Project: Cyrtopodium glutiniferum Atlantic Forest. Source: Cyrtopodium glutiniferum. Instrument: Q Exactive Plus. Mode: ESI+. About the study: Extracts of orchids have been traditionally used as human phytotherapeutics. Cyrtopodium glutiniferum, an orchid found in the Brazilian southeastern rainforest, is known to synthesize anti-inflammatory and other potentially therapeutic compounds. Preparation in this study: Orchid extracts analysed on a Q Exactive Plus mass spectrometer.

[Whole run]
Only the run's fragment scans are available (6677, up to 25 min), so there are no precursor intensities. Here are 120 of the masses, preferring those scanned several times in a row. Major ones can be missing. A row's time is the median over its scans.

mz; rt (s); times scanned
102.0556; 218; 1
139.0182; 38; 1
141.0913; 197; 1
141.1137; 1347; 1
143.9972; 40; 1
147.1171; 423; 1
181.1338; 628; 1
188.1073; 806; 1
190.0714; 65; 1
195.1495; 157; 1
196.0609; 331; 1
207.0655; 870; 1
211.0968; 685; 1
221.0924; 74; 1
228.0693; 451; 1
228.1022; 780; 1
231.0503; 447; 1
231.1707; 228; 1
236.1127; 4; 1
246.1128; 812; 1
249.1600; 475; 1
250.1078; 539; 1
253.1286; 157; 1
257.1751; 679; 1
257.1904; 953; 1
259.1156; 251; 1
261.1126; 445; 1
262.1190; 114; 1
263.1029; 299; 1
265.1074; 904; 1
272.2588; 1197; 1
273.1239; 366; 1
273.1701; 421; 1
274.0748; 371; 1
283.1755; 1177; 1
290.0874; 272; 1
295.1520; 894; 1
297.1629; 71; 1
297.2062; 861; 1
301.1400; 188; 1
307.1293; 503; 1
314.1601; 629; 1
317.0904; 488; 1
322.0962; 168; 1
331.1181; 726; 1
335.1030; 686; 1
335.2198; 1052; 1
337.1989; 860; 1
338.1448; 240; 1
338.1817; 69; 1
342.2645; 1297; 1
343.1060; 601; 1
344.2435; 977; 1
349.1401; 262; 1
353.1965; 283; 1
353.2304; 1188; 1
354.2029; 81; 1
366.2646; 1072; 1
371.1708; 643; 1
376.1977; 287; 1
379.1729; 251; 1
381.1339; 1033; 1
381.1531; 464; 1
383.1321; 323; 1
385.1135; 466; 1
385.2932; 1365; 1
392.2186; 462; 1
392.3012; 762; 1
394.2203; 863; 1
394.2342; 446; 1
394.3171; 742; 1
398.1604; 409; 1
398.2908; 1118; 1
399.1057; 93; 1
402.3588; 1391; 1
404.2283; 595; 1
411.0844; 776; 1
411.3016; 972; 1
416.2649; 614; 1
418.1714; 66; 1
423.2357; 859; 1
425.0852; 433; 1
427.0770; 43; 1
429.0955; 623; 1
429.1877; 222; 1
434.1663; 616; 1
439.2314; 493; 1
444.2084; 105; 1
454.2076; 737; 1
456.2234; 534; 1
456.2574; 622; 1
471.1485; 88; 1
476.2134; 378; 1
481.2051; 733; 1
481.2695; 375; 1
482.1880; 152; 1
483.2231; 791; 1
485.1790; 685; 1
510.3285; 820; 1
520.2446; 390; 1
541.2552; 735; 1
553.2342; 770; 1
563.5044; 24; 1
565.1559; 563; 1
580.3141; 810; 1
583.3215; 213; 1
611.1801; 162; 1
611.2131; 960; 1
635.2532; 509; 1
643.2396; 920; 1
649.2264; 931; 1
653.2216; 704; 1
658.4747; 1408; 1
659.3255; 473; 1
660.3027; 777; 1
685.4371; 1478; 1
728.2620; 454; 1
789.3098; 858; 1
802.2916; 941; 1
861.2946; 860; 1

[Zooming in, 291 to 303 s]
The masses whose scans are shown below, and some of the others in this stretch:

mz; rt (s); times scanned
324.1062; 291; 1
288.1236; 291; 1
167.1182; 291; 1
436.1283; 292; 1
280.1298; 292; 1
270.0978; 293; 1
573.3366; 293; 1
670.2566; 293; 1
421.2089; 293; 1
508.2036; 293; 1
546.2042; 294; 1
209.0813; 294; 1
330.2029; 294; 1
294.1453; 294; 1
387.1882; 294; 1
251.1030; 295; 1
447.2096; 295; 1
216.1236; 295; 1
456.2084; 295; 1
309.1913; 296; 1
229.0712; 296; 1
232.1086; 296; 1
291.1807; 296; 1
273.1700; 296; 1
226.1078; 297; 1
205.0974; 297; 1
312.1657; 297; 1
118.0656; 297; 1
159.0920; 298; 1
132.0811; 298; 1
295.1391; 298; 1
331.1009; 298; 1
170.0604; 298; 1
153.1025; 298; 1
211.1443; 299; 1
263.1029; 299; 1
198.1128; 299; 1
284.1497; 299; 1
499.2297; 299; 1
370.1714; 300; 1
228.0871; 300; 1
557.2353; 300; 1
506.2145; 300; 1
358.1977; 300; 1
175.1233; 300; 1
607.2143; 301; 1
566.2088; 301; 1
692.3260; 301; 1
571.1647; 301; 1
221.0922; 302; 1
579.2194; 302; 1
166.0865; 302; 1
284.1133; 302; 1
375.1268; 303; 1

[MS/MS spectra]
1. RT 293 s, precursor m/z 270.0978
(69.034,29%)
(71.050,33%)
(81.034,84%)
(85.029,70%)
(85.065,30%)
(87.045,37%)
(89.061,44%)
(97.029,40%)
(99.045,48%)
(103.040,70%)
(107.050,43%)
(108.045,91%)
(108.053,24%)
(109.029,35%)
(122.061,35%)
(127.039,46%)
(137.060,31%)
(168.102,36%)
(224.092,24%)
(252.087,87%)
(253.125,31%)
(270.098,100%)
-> The ion is C12H16NO6+.
Peak assignments:
- 69.034 C4H5O+
- 71.050 C4H7O+ (loss of C8H9NO5)
- 81.034 C5H5O+ (loss of C7H11NO5)
- 85.029 C4H5O2+ (loss of C8H11NO4)
- 85.065 C5H9O+ (loss of C7H7NO5)
- 87.045 C4H7O2+ (loss of C8H9NO4)
- 89.061 C4H9O2+ (loss of C8H7NO4)
- 97.029 C5H5O2+ (loss of C7H11NO4)
- 99.045 C5H7O2+ (loss of C7H9NO4)
- 103.040 C4H7O3+ (loss of C8H9NO3)
- 107.050 C7H7O+ (loss of C5H9NO5)
- 108.045 C6H6NO+ (loss of C6H10O5)
- 109.029 C6H5O2+ (loss of C6H11NO4)
- 122.061 C7H8NO+ (loss of C5H8O5)
- 127.039 C6H7O3+ (loss of C6H9NO3)
- 137.060 C8H9O2+ (loss of C4H7NO4)
- 224.092 C11H14NO4+ (loss of CH2O2)
- 252.087 C12H14NO5+ (loss of H2O)
- 270.098 C12H16NO6+ precursor

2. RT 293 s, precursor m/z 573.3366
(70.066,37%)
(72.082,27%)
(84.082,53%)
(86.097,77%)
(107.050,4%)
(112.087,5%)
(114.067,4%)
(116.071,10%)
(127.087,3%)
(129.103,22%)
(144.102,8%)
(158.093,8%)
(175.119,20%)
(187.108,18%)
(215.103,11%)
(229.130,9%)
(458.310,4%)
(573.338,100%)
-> Tentative composition C24H45N8O8+.
Peak assignments:
- 70.066 C4H8N+
- 72.082 C4H10N+
- 84.082 C5H10N+
- 86.097 C5H12N+
- 107.050 C7H7O+
- 112.087 C5H10N3+
- 114.067 C4H8N3O+
- 116.071 C5H10NO2+
- 127.087 C6H11N2O+
- 129.103 C6H13N2O+
- 144.102 C7H14NO2+
- 158.093 C6H12N3O2+
- 175.119 C6H15N4O2+
- 187.108 C8H15N2O3+
- 215.103 C9H15N2O4+
- 229.130 C7H15N7O2+•
- 458.310 C20H40N7O5+ (loss of C4H5NO3)
- 573.338 C24H45N8O8+ precursor

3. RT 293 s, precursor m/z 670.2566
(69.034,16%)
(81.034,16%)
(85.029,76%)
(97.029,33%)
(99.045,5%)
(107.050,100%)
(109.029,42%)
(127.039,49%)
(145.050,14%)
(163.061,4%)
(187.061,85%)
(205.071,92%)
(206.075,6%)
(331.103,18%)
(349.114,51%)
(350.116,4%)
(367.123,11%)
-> C27H44NO18+; most likely C27H40O18 as [M+NH4]+. No structure assigned. Class: Organooxygen compounds.
Peak assignments:
- 69.034 C4H5O+
- 81.034 C5H5O+
- 85.029 C4H5O2+
- 97.029 C5H5O2+
- 99.045 C5H7O2+
- 107.050 C7H7O+
- 109.029 C6H5O2+
- 127.039 C6H7O3+
- 145.050 C6H9O4+
- 163.061 C6H11O5+
- 187.061 C8H11O5+
- 205.071 C8H13O6+
- 349.114 C14H21O10+
- 367.123 C24H17NO3+•

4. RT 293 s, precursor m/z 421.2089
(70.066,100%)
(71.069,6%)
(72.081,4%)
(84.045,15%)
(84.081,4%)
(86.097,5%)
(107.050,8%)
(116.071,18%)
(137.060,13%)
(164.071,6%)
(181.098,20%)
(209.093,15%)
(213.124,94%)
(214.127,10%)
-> C20H29N4O6+; most likely C20H28N4O6 as [M+H]+. No structure assigned.
Possible structures for C20H28N4O6 [M+H]+ (probability):
- 0.10 O=C1CCC(C(=O)N2CCCC2C(=O)N2CCCC2C(=O)N2CCCC2C(=O)O)N1 (in silico)
- 0.90 something else
Peak assignments:
- 70.066 C4H8N+
- 72.081 C4H10N+
- 84.045 C4H6NO+
- 84.081 C5H10N+
- 86.097 C5H12N+
- 107.050 C7H7O+
- 116.071 C5H10NO2+
- 137.060 C8H9O2+
- 164.071 C9H10NO2+
- 181.098 C9H13N2O2+
- 209.093 C10H13N2O3+
- 213.124 C10H17N2O3+

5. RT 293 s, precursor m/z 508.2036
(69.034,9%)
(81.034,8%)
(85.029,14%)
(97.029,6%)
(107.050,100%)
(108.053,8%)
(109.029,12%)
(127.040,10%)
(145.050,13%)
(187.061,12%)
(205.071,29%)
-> C21H34NO13+; most likely C21H30O13 as [M+NH4]+. No structure assigned.
Peak assignments:
- 69.034 C4H5O+
- 81.034 C5H5O+
- 85.029 C4H5O2+
- 97.029 C5H5O2+
- 107.050 C7H7O+
- 109.029 C6H5O2+
- 127.040 C6H7O3+
- 145.050 C6H9O4+
- 187.061 C8H11O5+
- 205.071 C8H13O6+

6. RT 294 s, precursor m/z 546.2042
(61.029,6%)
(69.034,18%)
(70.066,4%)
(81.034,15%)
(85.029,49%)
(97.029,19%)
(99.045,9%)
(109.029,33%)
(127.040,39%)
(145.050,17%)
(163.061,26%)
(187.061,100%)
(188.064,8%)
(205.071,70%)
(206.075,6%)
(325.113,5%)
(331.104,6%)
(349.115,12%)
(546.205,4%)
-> C20H36NO16+; most likely C20H32O16 as [M+NH4]+. No structure assigned.
Peak assignments:
- 61.029 C2H5O2+
- 69.034 C4H5O+
- 81.034 C5H5O+
- 85.029 C4H5O2+
- 97.029 C5H5O2+
- 99.045 C5H7O2+
- 109.029 C6H5O2+
- 127.040 C6H7O3+
- 145.050 C6H9O4+
- 163.061 C6H11O5+
- 187.061 C8H11O5+
- 205.071 C8H13O6+
- 349.115 C14H21O10+ (loss of C6H15NO6)
- 546.205 C20H36NO16+ precursor

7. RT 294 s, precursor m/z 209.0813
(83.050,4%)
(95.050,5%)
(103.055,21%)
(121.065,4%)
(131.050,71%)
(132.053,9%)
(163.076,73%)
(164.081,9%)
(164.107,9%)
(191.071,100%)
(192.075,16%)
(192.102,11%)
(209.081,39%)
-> C11H13O4+; most likely C11H12O4 as [M+H]+. No structure assigned.
Peak assignments:
- 83.050 C5H7O+ (loss of C6H6O3)
- 95.050 C6H7O+ (loss of C5H6O3)
- 103.055 C8H7+ (loss of C3H6O4)
- 121.065 C8H9O+ (loss of C3H4O3)
- 131.050 C9H7O+ (loss of C2H6O3)
- 163.076 C10H11O2+ (loss of CH2O2)
- 191.071 C11H11O3+ (loss of H2O)
- 209.081 C11H13O4+ precursor

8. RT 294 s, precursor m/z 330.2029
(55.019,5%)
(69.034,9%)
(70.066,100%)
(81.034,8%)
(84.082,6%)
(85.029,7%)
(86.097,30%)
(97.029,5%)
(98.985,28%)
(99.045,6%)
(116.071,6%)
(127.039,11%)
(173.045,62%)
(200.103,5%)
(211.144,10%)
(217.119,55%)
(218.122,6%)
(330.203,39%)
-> [M+H]+ of C15H27N3O5; a weak lead is Ile-Pro-Thr, CCC(C)C(N)C(=O)N1CCCC1C(=O)NC(C(=O)O)C(C)O or something close to it.
Peak assignments:
- 55.019 C3H3O+
- 69.034 C4H5O+
- 70.066 C4H8N+
- 81.034 C5H5O+
- 84.082 C5H10N+
- 85.029 C4H5O2+
- 86.097 C5H12N+
- 97.029 C5H5O2+
- 99.045 C5H7O2+
- 116.071 C5H10NO2+
- 127.039 C6H7O3+
- 173.045 C7H9O5+ (loss of C8H19N3)
- 200.103 C8H14N3O3+ (loss of C7H14O2)
- 211.144 C11H19N2O2+ (loss of C4H9NO3)
- 217.119 C9H17N2O4+ (loss of C6H11NO)
- 330.203 C15H28N3O5+ precursor

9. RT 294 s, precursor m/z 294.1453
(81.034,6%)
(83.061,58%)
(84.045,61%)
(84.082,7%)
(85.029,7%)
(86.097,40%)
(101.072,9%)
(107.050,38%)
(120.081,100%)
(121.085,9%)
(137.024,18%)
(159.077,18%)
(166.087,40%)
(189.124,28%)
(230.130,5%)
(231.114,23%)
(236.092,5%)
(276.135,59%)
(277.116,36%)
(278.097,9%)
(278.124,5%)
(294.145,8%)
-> The ion is C14H20N3O4+. Class: Carboxylic acids and derivatives.
Peak assignments:
- 81.034 C5H5O+
- 83.061 C4H7N2+
- 84.045 C4H6NO+
- 84.082 C5H10N+
- 85.029 C4H5O2+
- 86.097 C5H12N+
- 101.072 C4H9N2O+ (loss of C10H11NO3)
- 107.050 C7H7O+ (loss of C7H13N3O3)
- 120.081 C8H10N+ (loss of C6H10N2O4)
- 137.024 C7H5O3+ (loss of C7H15N3O)
- 159.077 C6H11N2O3+ (loss of C8H9NO)
- 166.087 C9H12NO2+ (loss of C5H8N2O2)
- 189.124 C8H17N2O3+ (loss of C6H3NO)
- 230.130 C13H16N3O+ (loss of CH2O2 + H2O)
- 231.114 C13H15N2O2+ (loss of CH5NO2)
- 236.092 C12H14NO4+ (loss of C2H6N2)
- 276.135 C14H18N3O3+ (loss of H2O)
- 294.145 C14H20N3O4+ precursor

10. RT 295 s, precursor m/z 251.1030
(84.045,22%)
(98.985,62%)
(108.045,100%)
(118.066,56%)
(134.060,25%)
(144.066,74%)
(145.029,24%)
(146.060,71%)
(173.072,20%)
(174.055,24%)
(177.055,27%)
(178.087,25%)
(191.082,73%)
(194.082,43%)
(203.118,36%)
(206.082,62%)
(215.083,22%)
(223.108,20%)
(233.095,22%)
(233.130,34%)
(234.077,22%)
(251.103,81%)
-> Tentative composition C12H15N2O4+.
Peak assignments:
- 84.045 C4H6NO+ (loss of C8H9NO3)
- 108.045 C6H6NO+ (loss of C6H9NO3)
- 118.066 C8H8N+ (loss of C4H7NO4)
- 134.060 C8H8NO+ (loss of C4H7NO3)
- 144.066 C6H10NO3+ (loss of C6H5NO)
- 145.029 C9H5O2+ (loss of C3H10N2O2)
- 146.060 C9H8NO+ (loss of C3H7NO3)
- 173.072 C10H9N2O+ (loss of C2H6O3)
- 174.055 C10H8NO2+ (loss of C2H7NO2)
- 177.055 C10H9O3+ (loss of C2H6N2O)
- 178.087 C10H12NO2+ (loss of C2H3NO2)
- 191.082 C10H11N2O2+ (loss of C2H4O2)
- 194.082 C10H12NO3+ (loss of C2H3NO)
- 206.082 C11H12NO3+ (loss of CH3NO)
- 215.083 C12H11N2O2+ (loss of 2 H2O)
- 223.108 C11H15N2O3+ (loss of CO)
- 234.077 C12H12NO4+ (loss of NH3)
- 251.103 C12H15N2O4+ precursor

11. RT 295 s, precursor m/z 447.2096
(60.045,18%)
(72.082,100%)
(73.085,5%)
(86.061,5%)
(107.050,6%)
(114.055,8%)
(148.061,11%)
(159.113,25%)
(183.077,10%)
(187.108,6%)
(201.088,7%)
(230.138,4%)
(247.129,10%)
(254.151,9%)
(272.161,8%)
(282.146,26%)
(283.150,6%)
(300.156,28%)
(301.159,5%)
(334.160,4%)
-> C18H31N4O9+; most likely C18H30N4O9 as [M+H]+. No structure assigned.
Possible structures for C18H30N4O9 [M+H]+ (probability):
- 0.14 CC(=O)NC(C)C(=O)NC(CO)C(=O)NC(C(=O)NC(CCC(=O)O)C(=O)O)C(C)C (in silico)
- 0.86 something else
Peak assignments:
- 60.045 C2H6NO+
- 72.082 C4H10N+
- 86.061 C4H8NO+
- 107.050 C7H7O+
- 114.055 C5H8NO2+
- 148.061 C5H10NO4+
- 159.113 C7H15N2O2+
- 183.077 C8H11N2O3+
- 187.108 C8H15N2O3+
- 201.088 C8H13N2O4+
- 247.129 C10H19N2O5+
- 254.151 C12H20N3O3+ (loss of C6H11NO6)
- 272.161 C12H22N3O4+ (loss of C6H9NO5)
- 282.146 C13H20N3O4+ (loss of C5H11NO5)
- 300.156 C13H22N3O5+ (loss of C5H9NO4)

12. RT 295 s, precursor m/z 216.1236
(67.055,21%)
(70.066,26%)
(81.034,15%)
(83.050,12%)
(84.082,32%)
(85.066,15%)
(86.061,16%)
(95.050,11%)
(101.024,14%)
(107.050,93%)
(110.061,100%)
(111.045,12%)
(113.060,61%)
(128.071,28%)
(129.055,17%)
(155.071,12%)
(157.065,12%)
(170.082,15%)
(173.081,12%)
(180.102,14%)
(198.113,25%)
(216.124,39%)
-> The ion is C10H18NO4+.
Peak assignments:
- 67.055 C5H7+ (loss of C5H11NO4)
- 70.066 C4H8N+ (loss of C6H10O4)
- 81.034 C5H5O+ (loss of C5H13NO3)
- 83.050 C5H7O+ (loss of C5H11NO3)
- 84.082 C5H10N+ (loss of C5H8O4)
- 85.066 C5H9O+ (loss of C5H9NO3)
- 86.061 C4H8NO+ (loss of C6H10O3)
- 95.050 C6H7O+ (loss of C4H11NO3)
- 101.024 C4H5O3+ (loss of C6H13NO)
- 107.050 C7H7O+
- 110.061 C6H8NO+ (loss of C4H10O3)
- 111.045 C6H7O2+ (loss of C4H11NO2)
- 113.060 C6H9O2+ (loss of C4H9NO2)
- 128.071 C6H10NO2+ (loss of C4H8O2)
- 129.055 C6H9O3+ (loss of C4H9NO)
- 155.071 C8H11O3+ (loss of C2H7NO)
- 170.082 C8H12NO3+ (loss of C2H6O)
- 173.081 C8H13O4+ (loss of C2H5N)
- 180.102 C10H14NO2+ (loss of 2 H2O)
- 198.113 C10H16NO3+ (loss of H2O)
- 216.124 C10H18NO4+ precursor

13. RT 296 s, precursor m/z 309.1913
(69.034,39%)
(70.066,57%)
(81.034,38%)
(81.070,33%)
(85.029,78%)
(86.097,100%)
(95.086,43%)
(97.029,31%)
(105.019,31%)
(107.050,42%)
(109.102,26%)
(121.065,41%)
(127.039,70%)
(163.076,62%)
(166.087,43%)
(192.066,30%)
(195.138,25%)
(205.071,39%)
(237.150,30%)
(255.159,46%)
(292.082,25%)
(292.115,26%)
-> Small ions: 109.102 C8H13+, 107.050 C7H7O+, 105.019 C3H5O4+, 97.029 C5H5O2+, 95.086 C7H11+, 86.097 C5H12N+, 85.029 C4H5O2+, 81.070 C6H9+, 81.034 C5H5O+, 70.066 C4H8N+, 69.034 C4H5O+. No confident formula. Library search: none.

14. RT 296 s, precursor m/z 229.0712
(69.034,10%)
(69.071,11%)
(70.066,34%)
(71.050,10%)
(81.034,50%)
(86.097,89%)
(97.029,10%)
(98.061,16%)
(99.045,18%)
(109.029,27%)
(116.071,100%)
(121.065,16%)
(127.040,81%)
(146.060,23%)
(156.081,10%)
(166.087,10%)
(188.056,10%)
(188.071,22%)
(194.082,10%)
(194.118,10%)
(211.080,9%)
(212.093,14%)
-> Small ions: 146.060 C9H8NO+, 127.040 C6H7O3+, 121.065 C8H9O+, 109.029 C6H5O2+, 99.045 C5H7O2+, 98.061 C5H8NO+, 97.029 C5H5O2+, 81.034 C5H5O+, 71.050 C4H7O+, 70.066 C4H8N+, 69.071 C5H9+, 69.034 C4H5O+. No confident formula. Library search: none.

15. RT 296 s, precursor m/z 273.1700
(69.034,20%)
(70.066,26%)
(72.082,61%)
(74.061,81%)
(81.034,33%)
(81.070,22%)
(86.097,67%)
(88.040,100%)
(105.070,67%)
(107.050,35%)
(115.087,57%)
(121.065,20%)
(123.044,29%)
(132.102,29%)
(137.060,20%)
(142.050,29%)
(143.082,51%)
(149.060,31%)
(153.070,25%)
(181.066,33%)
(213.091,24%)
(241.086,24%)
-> Small ions: 115.087 C5H11N2O+, 86.097 C5H12N+, 81.070 C6H9+, 81.034 C5H5O+, 74.061 C3H8NO+, 70.066 C4H8N+, 69.034 C4H5O+. No confident formula. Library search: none.

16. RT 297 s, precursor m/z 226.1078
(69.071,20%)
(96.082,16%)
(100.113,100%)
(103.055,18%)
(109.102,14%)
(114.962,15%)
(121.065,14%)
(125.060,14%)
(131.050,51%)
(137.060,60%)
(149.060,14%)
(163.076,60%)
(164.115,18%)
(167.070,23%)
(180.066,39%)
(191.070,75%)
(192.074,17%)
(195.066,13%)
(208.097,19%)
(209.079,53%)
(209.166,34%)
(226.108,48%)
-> The ion is C11H16NO4+.
Peak assignments:
- 69.071 C5H9+ (loss of C6H7NO4)
- 96.082 C6H10N+ (loss of C5H6O4)
- 103.055 C8H7+ (loss of C3H9NO4)
- 109.102 C8H13+ (loss of C3H3NO4)
- 121.065 C8H9O+ (loss of C3H7NO3)
- 125.060 C7H9O2+ (loss of C4H7NO2)
- 131.050 C9H7O+
- 137.060 C8H9O2+ (loss of C3H7NO2)
- 149.060 C9H9O2+ (loss of C2H7NO2)
- 163.076 C10H11O2+ (loss of CH5NO2)
- 167.070 C9H11O3+ (loss of C2H5NO)
- 180.066 C9H10NO3+ (loss of C2H6O)
- 195.066 C10H11O4+ (loss of CH5N)
- 208.097 C11H14NO3+ (loss of H2O)
- 226.108 C11H16NO4+ precursor

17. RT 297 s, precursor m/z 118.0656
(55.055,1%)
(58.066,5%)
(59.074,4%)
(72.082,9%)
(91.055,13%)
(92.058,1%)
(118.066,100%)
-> The ion is C8H8N+.

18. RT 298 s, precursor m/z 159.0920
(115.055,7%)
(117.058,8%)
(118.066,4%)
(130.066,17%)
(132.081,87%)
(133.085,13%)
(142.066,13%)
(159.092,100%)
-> C10H11N2+; most likely C10H10N2 as [M+H]+. No structure assigned.
Possible structures for C10H10N2 [M+H]+ (probability):
- 0.13 1,2,3,4-tetrahydropyrrolo[2,3-b]indole, c1ccc2c3c([nH]c2c1)NCC3
- 0.87 something else
Peak assignments:
- 115.055 C9H7+ (loss of CH4N2)
- 118.066 C8H8N+ (loss of C2H3N)
- 130.066 C9H8N+ (loss of CH3N)
- 132.081 C9H10N+ (loss of HCN)
- 142.066 C10H8N+ (loss of NH3)
- 159.092 C10H11N2+ precursor

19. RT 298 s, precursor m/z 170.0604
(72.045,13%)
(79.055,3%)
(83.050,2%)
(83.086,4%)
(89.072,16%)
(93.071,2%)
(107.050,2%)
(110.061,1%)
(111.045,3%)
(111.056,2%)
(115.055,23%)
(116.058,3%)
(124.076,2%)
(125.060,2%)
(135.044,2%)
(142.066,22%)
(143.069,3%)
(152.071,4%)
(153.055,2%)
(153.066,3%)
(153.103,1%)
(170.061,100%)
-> C11H8NO+; most likely C11H7NO as [M+H]+. No structure assigned.

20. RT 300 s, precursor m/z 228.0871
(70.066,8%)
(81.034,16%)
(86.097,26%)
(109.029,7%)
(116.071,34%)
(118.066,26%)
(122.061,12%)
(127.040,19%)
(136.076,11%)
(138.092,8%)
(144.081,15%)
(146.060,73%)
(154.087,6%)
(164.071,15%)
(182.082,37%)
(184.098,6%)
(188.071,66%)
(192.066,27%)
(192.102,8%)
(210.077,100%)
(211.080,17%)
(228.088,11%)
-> C10H14NO5+; most likely C10H13NO5 as [M+H]+. No structure assigned.
Peak assignments:
- 70.066 C4H8N+ (loss of C6H6O5)
- 81.034 C5H5O+ (loss of C5H9NO4)
- 109.029 C6H5O2+ (loss of C4H9NO3)
- 116.071 C5H10NO2+ (loss of C5H4O3)
- 118.066 C8H8N+ (loss of C2H6O5)
- 122.061 C7H8NO+ (loss of C3H6O4)
- 127.040 C6H7O3+ (loss of C4H7NO2)
- 136.076 C8H10NO+ (loss of C2H4O4)
- 138.092 C8H12NO+ (loss of C2H2O4)
- 146.060 C9H8NO+
- 154.087 C8H12NO2+ (loss of C2H2O3)
- 164.071 C9H10NO2+ (loss of CH2O2 + H2O)
- 182.082 C9H12NO3+ (loss of CH2O2)
- 184.098 C9H14NO3+ (loss of CO2)
- 192.066 C10H10NO3+ (loss of 2 H2O)
- 210.077 C10H12NO4+ (loss of H2O)
- 228.088 C10H14NO5+ precursor

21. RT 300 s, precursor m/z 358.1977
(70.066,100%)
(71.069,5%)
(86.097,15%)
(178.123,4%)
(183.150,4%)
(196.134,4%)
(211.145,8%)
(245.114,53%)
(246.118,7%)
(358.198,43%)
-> [M+H]+ of C16H27N3O6; a weak lead is Ile-Pro-Glu, CCC(C)C(N)C(=O)N1CCCC1C(=O)NC(CCC(=O)O)C(=O)O or something close to it.
Possible structures for C16H27N3O6 [M+H]+ (probability):
- 0.13 Ile-Pro-Glu, CCC(C)C(N)C(=O)N1CCCC1C(=O)NC(CCC(=O)O)C(=O)O
- 0.10 Leu-Pro-Glu, CC(C)CC(N)C(=O)N1CCCC1C(=O)NC(CCC(=O)O)C(=O)O
- 0.77 something else
Peak assignments:
- 70.066 C4H8N+
- 86.097 C5H12N+
- 178.123 C11H16NO+ (loss of C5H12N2O5)
- 183.150 C10H19N2O+ (loss of C6H9NO5)
- 196.134 C11H18NO2+ (loss of C5H10N2O4)
- 211.145 C11H19N2O2+ (loss of C5H9NO4)
- 245.114 C10H17N2O5+ (loss of C6H11NO)
- 358.198 C16H28N3O6+ precursor

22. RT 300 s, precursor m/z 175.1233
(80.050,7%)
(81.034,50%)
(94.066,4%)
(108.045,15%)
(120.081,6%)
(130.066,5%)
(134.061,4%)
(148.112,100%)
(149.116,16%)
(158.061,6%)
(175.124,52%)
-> C11H15N2+; most likely C11H14N2 as [M+H]+. No structure assigned. This scan alone may not settle the call.
Peak assignments:
- 80.050 C5H6N+ (loss of C6H9N)
- 94.066 C6H8N+ (loss of C5H7N)
- 120.081 C8H10N+ (loss of C3H5N)
- 130.066 C9H8N+ (loss of C2H7N)
- 148.112 C10H14N+ (loss of HCN)
- 175.124 C11H15N2+ precursor

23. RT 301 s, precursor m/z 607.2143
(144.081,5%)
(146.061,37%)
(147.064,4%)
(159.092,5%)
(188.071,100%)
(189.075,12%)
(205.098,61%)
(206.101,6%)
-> Small ions: 146.061 C9H8NO+, 144.081 C10H10N+. No confident formula. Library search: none.

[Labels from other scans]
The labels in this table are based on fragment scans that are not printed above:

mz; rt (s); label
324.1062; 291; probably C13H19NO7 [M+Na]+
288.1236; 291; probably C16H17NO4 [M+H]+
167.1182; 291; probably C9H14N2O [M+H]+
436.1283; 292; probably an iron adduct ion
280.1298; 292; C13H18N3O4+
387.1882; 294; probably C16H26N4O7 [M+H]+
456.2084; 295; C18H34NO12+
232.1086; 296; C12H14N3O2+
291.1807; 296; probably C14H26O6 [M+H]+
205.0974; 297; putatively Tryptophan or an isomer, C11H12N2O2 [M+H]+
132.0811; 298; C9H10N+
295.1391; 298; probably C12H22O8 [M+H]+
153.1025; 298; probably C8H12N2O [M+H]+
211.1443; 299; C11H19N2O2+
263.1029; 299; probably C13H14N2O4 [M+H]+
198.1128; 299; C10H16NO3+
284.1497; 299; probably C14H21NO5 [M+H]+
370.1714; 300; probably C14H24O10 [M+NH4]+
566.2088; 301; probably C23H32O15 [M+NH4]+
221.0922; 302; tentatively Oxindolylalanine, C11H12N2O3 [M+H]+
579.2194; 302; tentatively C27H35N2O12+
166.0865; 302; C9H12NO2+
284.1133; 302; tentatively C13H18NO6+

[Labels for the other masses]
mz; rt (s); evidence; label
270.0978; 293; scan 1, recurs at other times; C12H16NO6+ (perhaps background, or a peak's tail)
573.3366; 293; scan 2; tentatively C24H45N8O8+
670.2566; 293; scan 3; probably C27H40O18 [M+NH4]+
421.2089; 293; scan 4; probably C20H28N4O6 [M+H]+
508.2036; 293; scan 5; probably C21H30O13 [M+NH4]+
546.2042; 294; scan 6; probably C20H32O16 [M+NH4]+
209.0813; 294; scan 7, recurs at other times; probably C11H12O4 [M+H]+ (perhaps background, or a peak's tail)
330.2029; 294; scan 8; tentatively Ile-Pro-Thr or an isomer, C15H27N3O5 [M+H]+
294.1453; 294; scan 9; C14H20N3O4+
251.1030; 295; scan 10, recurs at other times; tentatively C12H15N2O4+ (perhaps background, or a peak's tail)
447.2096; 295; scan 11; probably C18H30N4O9 [M+H]+
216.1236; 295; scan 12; C10H18NO4+
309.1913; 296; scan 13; unknown
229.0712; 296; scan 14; unknown
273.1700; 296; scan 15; unknown
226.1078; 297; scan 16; C11H16NO4+
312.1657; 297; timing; probably [M+NH4]+ of the molecule that gives 295.1391 (C12H22O8)
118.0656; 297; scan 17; probably C8H8N+
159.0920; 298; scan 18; probably C10H10N2 [M+H]+
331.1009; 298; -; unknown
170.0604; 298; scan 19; probably C11H7NO [M+H]+
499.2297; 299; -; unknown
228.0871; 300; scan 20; probably C10H13NO5 [M+H]+
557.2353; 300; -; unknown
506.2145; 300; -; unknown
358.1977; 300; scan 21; tentatively Ile-Pro-Glu or an isomer, C16H27N3O6 [M+H]+
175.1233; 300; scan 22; probably C11H14N2 [M+H]+
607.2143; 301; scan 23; unknown
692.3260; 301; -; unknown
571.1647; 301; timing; probably [M+Na]+ of the molecule that gives 566.2088 (C23H32O15)
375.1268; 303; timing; probably [M+Na]+ of the molecule that gives 370.1714 (C14H24O10)

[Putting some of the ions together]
- At 298 s, 2 masses probably come from one molecule, C12H22O8: 295.1391 [M+H]+ and 312.1657 [M+NH4]+.
- At 300 s, 2 masses probably come from one molecule, C14H24O10: 370.1714 [M+NH4]+ and 375.1268 [M+Na]+.
- At 301 s, 2 masses probably come from one molecule, C23H32O15: 566.2088 [M+NH4]+ and 571.1647 [M+Na]+.